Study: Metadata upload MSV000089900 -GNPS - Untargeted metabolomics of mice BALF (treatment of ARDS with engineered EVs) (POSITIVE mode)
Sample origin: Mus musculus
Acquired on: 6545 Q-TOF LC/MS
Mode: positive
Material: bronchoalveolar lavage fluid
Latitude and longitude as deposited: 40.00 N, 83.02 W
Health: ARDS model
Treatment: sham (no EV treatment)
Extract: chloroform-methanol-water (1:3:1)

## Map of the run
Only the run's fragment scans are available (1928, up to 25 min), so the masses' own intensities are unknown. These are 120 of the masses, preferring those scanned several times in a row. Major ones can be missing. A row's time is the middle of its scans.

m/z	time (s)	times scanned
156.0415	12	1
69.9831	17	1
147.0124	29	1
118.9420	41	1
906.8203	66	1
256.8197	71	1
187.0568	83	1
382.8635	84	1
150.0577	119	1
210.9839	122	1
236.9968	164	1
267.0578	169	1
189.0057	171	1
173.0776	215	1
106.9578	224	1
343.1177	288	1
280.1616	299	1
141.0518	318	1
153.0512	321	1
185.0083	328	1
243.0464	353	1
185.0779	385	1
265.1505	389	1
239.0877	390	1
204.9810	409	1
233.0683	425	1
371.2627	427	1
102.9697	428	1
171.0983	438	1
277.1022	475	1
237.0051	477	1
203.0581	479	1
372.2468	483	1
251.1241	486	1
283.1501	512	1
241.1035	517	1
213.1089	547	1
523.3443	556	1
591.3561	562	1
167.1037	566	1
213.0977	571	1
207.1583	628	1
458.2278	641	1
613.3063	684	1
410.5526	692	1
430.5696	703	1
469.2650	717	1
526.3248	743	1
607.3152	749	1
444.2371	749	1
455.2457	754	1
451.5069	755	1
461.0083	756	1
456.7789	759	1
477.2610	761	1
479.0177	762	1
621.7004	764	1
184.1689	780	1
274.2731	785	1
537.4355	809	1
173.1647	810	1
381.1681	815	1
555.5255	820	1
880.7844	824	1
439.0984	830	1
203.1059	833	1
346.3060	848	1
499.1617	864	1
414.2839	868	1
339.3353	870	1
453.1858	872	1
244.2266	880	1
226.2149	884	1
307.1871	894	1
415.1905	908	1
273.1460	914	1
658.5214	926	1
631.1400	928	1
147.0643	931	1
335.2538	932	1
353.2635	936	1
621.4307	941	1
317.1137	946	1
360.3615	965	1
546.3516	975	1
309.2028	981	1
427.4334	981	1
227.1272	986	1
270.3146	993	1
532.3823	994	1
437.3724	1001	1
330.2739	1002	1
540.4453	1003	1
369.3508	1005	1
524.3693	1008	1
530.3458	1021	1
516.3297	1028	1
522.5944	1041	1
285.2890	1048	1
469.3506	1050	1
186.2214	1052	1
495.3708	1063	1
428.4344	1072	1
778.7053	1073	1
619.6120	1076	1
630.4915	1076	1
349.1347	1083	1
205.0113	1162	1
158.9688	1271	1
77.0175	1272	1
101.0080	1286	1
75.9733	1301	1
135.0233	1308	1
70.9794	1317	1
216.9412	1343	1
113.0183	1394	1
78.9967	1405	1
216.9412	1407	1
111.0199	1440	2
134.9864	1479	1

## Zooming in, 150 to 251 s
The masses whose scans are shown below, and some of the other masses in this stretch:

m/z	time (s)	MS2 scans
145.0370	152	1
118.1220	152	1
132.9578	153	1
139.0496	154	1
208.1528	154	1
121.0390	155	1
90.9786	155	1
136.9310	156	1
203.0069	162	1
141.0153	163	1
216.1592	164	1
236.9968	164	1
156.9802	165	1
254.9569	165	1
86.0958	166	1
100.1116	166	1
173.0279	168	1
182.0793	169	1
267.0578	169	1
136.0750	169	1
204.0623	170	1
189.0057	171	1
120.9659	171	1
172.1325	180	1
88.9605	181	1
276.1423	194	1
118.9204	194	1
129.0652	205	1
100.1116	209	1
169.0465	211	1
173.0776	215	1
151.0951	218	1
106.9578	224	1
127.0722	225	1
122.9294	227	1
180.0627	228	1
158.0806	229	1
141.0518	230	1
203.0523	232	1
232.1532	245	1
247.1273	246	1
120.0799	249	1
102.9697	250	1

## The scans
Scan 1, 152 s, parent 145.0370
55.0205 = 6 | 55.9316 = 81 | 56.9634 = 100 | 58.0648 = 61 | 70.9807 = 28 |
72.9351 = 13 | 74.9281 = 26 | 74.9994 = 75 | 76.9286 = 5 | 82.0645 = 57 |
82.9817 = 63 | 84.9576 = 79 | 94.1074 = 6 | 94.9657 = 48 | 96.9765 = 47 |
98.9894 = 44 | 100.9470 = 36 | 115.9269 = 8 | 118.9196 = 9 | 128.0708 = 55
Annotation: No annotation.

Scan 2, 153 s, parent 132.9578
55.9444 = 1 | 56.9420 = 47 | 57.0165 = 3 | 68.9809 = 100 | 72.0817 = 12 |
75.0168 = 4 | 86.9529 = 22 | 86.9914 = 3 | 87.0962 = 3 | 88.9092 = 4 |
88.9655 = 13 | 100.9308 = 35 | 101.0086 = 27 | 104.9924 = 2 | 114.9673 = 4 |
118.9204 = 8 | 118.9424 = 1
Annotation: Likely inorganic or metal-containing ion. (p = 0.80)

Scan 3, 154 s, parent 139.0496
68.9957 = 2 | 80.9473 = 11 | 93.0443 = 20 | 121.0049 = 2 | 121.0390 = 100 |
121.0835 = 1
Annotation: Ion C6H7N2O2+, likely [M+H]+ of C6H6N2O2; structure open. (p = 0.97).
Annotated peaks: 121.0390 C6H5N2O+ | 93.0443 C5H5N2+

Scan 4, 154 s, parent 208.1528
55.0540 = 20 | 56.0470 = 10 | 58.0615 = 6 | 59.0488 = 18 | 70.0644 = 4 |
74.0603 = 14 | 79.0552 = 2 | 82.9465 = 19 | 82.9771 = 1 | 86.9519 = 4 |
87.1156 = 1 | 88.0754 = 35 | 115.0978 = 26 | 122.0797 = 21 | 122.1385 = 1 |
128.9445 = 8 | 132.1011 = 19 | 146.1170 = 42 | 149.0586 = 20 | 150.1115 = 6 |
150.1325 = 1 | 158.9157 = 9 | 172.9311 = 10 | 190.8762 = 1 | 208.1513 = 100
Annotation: Candidate ion formulas, none certain: C9H22NO4+, score 0.24.

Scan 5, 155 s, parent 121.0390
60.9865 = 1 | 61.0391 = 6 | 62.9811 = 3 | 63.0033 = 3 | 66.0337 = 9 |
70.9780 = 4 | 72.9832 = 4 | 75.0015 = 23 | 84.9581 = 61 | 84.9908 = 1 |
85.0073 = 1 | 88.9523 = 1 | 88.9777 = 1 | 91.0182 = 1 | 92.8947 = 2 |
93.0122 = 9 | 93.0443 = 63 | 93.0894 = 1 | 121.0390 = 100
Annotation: The ion is C6H5N2O+.

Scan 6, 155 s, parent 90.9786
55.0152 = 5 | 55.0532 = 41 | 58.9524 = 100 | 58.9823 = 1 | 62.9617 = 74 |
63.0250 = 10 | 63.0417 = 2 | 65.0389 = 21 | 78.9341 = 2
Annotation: Likely salt cluster ion. (p = 0.80)

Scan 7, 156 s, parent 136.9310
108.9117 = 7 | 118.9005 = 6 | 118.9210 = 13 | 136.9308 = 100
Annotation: Ion formula probably C4ClNaP+. May be an in-source fragment.

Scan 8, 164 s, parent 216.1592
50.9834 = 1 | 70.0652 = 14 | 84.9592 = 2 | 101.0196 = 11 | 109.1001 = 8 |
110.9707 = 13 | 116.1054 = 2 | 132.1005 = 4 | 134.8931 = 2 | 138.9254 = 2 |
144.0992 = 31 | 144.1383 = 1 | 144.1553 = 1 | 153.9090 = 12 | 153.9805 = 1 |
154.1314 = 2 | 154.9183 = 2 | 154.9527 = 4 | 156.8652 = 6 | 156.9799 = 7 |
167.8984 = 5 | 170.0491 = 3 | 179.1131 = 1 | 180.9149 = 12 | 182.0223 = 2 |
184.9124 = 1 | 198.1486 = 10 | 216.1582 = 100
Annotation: Ion C11H22NO3+, likely [M+H]+ of C11H21NO3; structure open.

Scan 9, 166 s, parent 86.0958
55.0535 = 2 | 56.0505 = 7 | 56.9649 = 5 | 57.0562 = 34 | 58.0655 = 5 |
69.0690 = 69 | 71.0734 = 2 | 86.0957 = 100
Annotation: The ion is C5H12N+. (p = 1.00).
Annotated peaks: 86.0957 C5H12N+ precursor | 69.0690 C5H9+ | 58.0655 C3H8N+

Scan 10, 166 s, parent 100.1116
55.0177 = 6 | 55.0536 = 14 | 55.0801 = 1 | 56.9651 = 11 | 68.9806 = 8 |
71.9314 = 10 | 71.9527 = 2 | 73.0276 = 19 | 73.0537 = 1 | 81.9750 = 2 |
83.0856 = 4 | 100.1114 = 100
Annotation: The ion is C6H14N+.

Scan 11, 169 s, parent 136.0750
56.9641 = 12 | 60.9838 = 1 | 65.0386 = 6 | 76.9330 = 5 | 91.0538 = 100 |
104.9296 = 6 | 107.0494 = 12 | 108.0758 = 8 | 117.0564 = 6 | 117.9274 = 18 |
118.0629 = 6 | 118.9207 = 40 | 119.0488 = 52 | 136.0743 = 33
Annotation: The ion is C8H10NO+. May be an in-source fragment. (p = 1.00).
Annotated peaks: 136.0743 C8H10NO+ precursor | 119.0488 C8H7O+ | 107.0494 C7H7O+ | 91.0538 C7H7+ | 65.0386 C5H5+

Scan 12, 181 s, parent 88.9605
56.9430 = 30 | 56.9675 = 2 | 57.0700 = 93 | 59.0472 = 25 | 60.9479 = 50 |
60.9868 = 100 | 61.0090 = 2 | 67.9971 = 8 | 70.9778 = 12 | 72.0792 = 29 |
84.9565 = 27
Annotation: Likely inorganic or metal-containing ion. (p = 0.80)

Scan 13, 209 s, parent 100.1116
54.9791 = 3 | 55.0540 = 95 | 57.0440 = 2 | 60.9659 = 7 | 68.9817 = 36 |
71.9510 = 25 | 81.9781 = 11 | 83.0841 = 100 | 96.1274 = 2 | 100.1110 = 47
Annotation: The ion is C6H14N+. (p = 1.00). Class: Organonitrogen compounds.
Annotated peaks: 100.1110 C6H14N+ precursor | 83.0841 C6H11+ | 55.0540 C4H7+

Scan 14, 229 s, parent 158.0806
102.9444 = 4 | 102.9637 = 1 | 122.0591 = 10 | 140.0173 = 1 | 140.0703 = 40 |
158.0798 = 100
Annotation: The ion is C7H12NO3+. (p = 1.00).
Annotated peaks: 158.0798 C7H12NO3+ precursor | 140.0703 C7H10NO2+ | 122.0591 C7H8NO+
Candidates for C7H13NO4 [M+H-H2O]+, with the chance of each: Calistegin B2, OC1C2CCC(O)(N2)C(O)C1O (28%) | not listed (72%)

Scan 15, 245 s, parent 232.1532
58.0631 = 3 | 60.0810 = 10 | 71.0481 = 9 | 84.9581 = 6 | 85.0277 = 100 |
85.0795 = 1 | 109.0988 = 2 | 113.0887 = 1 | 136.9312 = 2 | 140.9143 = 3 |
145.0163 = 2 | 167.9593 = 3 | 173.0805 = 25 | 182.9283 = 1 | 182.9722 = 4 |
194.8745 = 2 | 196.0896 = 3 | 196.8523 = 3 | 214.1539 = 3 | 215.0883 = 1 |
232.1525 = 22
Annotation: Lipid: CAR 4:0 (C11H21NO4, [M+H]+).
Annotated peaks: 232.1525 C11H22NO4+ precursor | 173.0805 C8H13O4+ | 85.0277 C4H5O2+ | 71.0481 C4H7O+ | 60.0810 C3H10N+

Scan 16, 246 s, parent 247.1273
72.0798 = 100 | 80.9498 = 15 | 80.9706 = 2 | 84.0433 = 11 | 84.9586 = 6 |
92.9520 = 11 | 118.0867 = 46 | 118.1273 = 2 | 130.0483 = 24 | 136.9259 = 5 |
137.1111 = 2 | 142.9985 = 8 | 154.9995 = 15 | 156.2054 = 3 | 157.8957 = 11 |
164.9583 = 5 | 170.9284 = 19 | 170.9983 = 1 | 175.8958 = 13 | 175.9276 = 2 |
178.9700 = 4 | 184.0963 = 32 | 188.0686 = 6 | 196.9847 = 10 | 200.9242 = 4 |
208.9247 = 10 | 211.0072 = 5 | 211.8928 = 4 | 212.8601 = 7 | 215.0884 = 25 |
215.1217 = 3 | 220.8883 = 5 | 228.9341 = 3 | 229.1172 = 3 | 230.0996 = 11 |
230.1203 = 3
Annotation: Ion C10H19N2O5+, likely [M+H]+ of C10H18N2O5; structure open. (p = 0.95). Class: Carboxylic acids and derivatives.
Annotated peaks: 184.0963 C9H14NO3+ | 130.0483 C5H8NO3+ | 118.0867 C5H12NO2+ | 84.0433 C4H6NO+ | 72.0798 C4H10N+

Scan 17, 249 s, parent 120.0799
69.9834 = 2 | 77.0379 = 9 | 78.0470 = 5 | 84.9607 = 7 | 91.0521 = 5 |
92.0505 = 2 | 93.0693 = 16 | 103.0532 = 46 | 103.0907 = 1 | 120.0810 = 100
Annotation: The ion is C8H10N+. May be an in-source fragment. (p = 1.00).
Annotated peaks: 120.0810 C8H10N+ precursor | 103.0532 C8H7+ | 93.0693 C7H9+ | 78.0470 C6H6+• | 77.0379 C6H5+

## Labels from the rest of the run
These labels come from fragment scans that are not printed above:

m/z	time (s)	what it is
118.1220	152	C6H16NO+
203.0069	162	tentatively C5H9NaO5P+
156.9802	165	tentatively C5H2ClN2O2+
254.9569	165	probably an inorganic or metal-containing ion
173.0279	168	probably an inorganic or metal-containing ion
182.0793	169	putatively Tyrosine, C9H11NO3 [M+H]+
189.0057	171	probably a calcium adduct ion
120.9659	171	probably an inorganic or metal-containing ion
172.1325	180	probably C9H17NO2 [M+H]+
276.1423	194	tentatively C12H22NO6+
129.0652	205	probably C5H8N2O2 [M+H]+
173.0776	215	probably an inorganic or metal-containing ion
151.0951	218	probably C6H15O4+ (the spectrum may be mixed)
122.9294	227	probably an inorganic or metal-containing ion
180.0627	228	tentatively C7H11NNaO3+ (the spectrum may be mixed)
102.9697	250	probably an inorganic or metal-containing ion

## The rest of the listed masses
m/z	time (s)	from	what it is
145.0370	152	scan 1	unassigned
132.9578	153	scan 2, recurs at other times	probably an inorganic or metal-containing ion (perhaps background, or a peak's tail)
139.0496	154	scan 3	probably C6H6N2O2 [M+H]+
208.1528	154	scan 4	unassigned
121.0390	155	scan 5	probably C6H5N2O+
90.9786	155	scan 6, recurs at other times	probably a salt cluster ion (perhaps background, or a peak's tail)
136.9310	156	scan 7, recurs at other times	tentatively C4ClNaP+ (perhaps background, or a peak's tail)
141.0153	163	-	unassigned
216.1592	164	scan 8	probably C11H21NO3 [M+H]+
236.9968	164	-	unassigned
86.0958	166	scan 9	C5H12N+
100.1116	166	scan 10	probably C6H14N+
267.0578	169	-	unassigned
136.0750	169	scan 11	C8H10NO+
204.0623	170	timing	probably [M+Na]+ of the molecule that gives 182.0793 (putatively Tyrosine)
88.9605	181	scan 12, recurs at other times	probably an inorganic or metal-containing ion (perhaps background, or a peak's tail)
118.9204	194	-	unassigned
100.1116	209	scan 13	C6H14N+
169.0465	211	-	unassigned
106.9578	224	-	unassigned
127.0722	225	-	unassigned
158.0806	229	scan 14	C7H12NO3+
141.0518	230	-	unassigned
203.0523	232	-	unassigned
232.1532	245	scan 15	CAR 4:0, C11H21NO4 [M+H]+
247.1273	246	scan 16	probably C10H18N2O5 [M+H]+
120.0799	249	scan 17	C8H10N+

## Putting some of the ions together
- At 169 s, 2 masses probably come from one molecule, putatively Tyrosine (C9H11NO3): 182.0793 [M+H]+ and 204.0623 [M+Na]+.